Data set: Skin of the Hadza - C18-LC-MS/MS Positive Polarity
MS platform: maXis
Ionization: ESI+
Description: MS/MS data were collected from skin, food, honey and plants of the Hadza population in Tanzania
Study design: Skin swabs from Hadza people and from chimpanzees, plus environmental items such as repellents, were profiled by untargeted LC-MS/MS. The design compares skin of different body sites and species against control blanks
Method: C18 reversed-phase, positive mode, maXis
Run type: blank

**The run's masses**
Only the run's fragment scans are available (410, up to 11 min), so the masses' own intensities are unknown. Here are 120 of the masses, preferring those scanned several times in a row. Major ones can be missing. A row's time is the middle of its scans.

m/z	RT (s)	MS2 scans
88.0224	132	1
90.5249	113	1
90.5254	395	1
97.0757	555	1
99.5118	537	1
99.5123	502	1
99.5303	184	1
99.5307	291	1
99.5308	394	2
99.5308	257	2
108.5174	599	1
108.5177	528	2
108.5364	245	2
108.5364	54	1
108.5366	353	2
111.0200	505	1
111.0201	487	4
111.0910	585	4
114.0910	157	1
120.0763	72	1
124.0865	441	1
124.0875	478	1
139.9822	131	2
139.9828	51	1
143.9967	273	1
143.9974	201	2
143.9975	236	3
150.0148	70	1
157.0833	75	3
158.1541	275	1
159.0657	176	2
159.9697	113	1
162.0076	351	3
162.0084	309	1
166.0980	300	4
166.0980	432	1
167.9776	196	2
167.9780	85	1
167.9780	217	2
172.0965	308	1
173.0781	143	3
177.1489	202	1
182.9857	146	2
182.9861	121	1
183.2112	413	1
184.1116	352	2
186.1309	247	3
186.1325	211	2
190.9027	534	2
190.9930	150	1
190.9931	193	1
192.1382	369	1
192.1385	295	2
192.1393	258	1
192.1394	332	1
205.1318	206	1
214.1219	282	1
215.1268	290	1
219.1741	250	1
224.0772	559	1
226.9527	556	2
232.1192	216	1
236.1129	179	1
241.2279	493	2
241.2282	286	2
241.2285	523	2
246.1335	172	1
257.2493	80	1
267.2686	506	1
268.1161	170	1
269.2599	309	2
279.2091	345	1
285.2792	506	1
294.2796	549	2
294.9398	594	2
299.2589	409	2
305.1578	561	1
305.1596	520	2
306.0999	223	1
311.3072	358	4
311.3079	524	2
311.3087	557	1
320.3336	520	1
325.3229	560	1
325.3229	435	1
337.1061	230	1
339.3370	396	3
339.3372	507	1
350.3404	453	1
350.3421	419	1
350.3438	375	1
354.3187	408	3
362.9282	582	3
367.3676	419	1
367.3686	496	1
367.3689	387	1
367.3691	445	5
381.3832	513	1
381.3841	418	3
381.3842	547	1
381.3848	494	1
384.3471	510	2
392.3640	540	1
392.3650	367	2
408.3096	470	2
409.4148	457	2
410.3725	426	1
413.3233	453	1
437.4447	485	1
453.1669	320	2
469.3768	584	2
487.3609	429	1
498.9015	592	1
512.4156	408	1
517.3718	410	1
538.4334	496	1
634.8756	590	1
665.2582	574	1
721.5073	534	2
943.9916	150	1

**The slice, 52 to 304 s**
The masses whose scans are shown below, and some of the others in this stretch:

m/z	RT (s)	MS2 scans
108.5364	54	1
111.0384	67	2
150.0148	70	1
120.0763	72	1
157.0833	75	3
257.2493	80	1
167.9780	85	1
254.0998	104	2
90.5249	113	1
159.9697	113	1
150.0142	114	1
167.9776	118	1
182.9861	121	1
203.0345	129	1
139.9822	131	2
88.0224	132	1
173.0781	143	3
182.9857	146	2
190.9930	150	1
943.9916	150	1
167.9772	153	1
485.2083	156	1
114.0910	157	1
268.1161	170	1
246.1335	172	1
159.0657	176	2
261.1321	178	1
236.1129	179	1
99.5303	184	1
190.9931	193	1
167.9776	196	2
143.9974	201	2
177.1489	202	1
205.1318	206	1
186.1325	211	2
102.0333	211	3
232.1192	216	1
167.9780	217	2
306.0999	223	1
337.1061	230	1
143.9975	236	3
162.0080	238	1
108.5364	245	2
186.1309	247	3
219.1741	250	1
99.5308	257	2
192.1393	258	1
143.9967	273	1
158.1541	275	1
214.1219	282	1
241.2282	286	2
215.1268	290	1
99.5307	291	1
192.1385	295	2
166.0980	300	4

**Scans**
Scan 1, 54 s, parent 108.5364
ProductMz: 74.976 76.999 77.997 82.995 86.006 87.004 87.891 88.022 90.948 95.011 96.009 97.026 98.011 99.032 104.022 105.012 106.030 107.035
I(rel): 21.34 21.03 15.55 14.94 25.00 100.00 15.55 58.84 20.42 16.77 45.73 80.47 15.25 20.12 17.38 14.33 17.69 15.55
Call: No confident formula. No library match.

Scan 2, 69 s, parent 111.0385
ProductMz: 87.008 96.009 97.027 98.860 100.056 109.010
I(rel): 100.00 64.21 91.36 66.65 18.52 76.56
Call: No confident formula. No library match.

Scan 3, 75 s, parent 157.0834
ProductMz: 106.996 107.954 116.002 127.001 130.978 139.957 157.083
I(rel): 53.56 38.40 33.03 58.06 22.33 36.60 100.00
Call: Ion formula probably C6H14NaO3+. Another ion of the same compound would help confirm this. Some main peaks are unassigned, so the spectrum may be mixed.

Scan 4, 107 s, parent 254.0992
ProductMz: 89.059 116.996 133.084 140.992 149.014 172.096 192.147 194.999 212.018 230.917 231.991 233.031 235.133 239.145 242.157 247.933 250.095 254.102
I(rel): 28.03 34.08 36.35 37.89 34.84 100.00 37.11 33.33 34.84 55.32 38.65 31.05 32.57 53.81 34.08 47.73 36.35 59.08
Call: Ion formula probably C10H17NNaO5+. Another ion of the same compound would help confirm this. Some main peaks are unassigned, so the spectrum may be mixed.

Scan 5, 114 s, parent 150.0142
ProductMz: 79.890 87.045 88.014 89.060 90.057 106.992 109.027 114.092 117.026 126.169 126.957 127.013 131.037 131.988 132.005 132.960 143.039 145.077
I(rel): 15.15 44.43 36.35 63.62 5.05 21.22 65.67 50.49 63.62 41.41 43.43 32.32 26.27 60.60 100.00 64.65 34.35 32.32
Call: No confident formula. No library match.

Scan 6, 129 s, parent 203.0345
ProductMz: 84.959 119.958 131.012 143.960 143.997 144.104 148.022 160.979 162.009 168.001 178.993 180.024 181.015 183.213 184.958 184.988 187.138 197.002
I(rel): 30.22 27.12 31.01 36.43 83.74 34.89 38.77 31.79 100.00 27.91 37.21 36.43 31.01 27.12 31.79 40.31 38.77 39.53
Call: Losses from the precursor: C3H9N to 143.960. No confident formula. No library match.

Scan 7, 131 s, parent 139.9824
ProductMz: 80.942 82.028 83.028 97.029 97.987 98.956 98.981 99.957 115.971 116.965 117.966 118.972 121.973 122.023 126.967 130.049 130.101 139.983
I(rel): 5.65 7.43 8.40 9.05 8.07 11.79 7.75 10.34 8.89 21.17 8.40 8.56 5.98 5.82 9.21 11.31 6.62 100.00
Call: Losses from the precursor: H2O to 121.973. No confident formula. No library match.

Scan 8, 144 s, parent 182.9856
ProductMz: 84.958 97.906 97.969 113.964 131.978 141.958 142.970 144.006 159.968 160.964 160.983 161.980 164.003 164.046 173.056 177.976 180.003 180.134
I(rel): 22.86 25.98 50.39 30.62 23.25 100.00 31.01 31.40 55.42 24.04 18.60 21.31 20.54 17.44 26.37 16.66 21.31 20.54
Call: Reads as inorganic or metal-containing ion. This scan alone may not settle the call. Confidence 0.78.

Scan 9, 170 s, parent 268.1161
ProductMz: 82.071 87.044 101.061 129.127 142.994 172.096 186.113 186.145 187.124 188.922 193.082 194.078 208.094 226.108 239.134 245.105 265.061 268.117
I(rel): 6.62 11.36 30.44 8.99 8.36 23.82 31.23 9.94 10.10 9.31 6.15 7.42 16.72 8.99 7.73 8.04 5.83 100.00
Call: Ion formula probably C11H19NNaO5+. Confidence 0.59.
Possible structures for C11H19NO5 [M+Na]+ (probability): CC(=O)OCCCN(CCOC(C)=O)C(C)=O (in silico): 0.11; other: 0.89
Assigned peaks: 87.044: C4H7O2+; 101.061: C5H9O2+; 129.127: C8H17O+; 186.113: C9H16NO3+ (loss of C2H3NaO2); 194.078: C8H13NNaO3+ (loss of C3H6O2); 208.094: C9H15NNaO3+ (loss of C2H4O2); 226.108: C11H16NO4+; 268.117: C11H19NNaO5+ (precursor)

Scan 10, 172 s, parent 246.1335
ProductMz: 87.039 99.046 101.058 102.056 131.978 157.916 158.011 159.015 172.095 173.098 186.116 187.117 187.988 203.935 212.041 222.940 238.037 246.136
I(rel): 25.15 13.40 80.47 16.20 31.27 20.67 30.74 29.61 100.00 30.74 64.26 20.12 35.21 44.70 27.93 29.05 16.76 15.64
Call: Ion formula probably C11H20NO5+. This scan alone may not settle the call. Some main peaks are unassigned, so the spectrum may be mixed.

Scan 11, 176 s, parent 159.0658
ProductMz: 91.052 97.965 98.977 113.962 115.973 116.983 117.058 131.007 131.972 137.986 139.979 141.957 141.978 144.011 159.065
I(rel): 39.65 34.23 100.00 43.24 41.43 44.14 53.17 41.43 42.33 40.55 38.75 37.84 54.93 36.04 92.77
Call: Ion formula probably C7H11O4+. This scan alone may not settle the call. Some main peaks are unassigned, so the spectrum may be mixed.

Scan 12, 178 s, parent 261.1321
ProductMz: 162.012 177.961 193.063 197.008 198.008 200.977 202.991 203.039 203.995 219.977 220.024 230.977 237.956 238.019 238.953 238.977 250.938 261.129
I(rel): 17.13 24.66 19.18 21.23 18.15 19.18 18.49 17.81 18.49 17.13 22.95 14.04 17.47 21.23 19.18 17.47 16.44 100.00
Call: No confident formula. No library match.

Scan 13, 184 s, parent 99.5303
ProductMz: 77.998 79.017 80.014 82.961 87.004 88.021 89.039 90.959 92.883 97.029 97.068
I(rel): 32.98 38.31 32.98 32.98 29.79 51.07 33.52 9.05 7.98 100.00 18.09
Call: No confident formula. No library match.

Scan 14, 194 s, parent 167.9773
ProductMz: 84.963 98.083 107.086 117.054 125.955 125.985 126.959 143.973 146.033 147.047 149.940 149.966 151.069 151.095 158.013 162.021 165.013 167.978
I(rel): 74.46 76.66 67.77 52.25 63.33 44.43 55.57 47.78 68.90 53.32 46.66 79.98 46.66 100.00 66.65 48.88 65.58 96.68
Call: Losses from the precursor: H2O to 149.966. No confident formula. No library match.

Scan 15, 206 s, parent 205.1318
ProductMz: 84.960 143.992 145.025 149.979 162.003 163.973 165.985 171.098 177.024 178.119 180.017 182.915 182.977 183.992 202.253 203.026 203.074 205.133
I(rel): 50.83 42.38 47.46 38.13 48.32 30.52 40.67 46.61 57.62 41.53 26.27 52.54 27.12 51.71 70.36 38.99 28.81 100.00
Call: The ion is C10H18N2NaO+. Another ion of the same compound would help confirm this. Some main peaks are unassigned, so the spectrum may be mixed.

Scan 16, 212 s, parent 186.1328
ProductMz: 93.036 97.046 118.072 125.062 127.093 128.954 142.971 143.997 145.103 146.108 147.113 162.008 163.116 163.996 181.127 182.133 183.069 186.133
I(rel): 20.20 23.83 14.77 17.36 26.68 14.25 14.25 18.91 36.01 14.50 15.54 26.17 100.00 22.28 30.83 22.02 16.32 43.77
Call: No confident formula. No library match.

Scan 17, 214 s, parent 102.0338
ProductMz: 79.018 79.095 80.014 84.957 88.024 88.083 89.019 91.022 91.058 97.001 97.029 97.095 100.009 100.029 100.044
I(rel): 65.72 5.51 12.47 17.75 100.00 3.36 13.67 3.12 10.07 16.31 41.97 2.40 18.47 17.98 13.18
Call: No confident formula. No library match.

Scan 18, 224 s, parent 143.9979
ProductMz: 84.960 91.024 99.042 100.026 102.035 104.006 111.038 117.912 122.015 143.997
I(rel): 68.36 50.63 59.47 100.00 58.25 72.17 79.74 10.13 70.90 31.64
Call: Reads as inorganic or metal-containing ion. This scan alone may not settle the call. Confidence 0.68.

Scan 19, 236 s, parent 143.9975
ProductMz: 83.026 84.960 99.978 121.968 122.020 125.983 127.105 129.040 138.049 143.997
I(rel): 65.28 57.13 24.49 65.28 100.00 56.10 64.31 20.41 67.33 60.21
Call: Reads as inorganic or metal-containing ion. This scan alone may not settle the call. Confidence 0.70.

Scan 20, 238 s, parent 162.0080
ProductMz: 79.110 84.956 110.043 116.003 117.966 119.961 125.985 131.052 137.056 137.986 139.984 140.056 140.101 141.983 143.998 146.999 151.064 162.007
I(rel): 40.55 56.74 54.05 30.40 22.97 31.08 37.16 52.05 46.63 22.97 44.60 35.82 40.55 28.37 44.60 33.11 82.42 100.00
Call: Losses from the precursor: H2O to 143.998, C3H6 to 119.961, CH2O2 to 116.003. No confident formula. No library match.

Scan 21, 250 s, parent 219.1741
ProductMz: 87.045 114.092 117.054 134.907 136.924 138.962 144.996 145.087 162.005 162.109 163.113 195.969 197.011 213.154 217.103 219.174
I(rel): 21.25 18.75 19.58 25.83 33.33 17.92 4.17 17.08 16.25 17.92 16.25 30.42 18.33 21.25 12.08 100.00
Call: Ion formula probably C15H23O+. This scan alone may not settle the call. Some main peaks are unassigned, so the spectrum may be mixed.

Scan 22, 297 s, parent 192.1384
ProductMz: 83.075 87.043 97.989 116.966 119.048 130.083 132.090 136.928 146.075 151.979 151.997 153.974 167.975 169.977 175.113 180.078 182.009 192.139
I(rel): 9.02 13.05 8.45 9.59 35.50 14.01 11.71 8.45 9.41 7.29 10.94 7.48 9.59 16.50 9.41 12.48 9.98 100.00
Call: Ion formula probably C12H18NO+.

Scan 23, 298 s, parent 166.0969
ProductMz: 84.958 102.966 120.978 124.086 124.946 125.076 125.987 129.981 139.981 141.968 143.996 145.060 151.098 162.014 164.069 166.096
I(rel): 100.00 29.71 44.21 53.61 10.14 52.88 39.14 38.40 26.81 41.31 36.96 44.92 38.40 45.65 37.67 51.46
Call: Ion formula probably C8H12N3O+. This scan alone may not settle the call. Some main peaks are unassigned, so the spectrum may be mixed.

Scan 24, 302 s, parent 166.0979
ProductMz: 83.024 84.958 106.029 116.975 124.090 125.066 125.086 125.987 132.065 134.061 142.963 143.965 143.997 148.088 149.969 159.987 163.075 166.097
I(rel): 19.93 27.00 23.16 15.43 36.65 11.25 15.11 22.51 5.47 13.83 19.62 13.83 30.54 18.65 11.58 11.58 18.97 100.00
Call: Ion formula probably C8H12N3O+. This scan alone may not settle the call.

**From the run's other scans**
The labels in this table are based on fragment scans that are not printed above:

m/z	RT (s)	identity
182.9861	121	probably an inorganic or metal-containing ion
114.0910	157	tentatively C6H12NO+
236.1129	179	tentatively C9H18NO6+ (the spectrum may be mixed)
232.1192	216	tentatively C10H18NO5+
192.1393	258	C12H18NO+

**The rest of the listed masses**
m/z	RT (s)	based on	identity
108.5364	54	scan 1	unknown
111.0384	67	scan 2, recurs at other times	unknown (perhaps background, or a peak's tail)
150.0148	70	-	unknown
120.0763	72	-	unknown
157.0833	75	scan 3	tentatively C6H14NaO3+ (the spectrum may be mixed)
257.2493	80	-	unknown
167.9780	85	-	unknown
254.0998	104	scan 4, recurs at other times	tentatively C10H17NNaO5+ (the spectrum may be mixed) (perhaps background, or a peak's tail)
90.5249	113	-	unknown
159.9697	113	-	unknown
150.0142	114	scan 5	unknown
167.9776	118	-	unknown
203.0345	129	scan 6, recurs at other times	unknown (perhaps background, or a peak's tail)
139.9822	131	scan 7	unknown
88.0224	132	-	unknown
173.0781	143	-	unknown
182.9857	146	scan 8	probably an inorganic or metal-containing ion
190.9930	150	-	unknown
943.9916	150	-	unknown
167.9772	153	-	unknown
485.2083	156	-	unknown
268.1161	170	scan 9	tentatively C11H19NNaO5+
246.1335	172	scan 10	tentatively C11H20NO5+ (the spectrum may be mixed)
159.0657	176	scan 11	tentatively C7H11O4+ (the spectrum may be mixed)
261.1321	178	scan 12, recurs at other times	unknown (perhaps background, or a peak's tail)
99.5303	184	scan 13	unknown
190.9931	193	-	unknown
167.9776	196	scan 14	unknown
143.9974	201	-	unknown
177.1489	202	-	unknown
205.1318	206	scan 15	probably C10H18N2NaO+ (the spectrum may be mixed)
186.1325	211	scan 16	unknown
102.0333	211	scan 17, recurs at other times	unknown (perhaps background, or a peak's tail)
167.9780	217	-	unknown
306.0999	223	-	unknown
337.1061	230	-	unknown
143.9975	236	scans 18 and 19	probably an inorganic or metal-containing ion
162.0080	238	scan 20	unknown
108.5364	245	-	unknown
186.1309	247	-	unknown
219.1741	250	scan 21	tentatively C15H23O+ (the spectrum may be mixed)
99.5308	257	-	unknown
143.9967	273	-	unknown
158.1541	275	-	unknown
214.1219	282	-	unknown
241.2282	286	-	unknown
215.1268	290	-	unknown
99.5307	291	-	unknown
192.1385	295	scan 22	tentatively C12H18NO+
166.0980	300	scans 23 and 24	tentatively C8H12N3O+ (the spectrum may be mixed)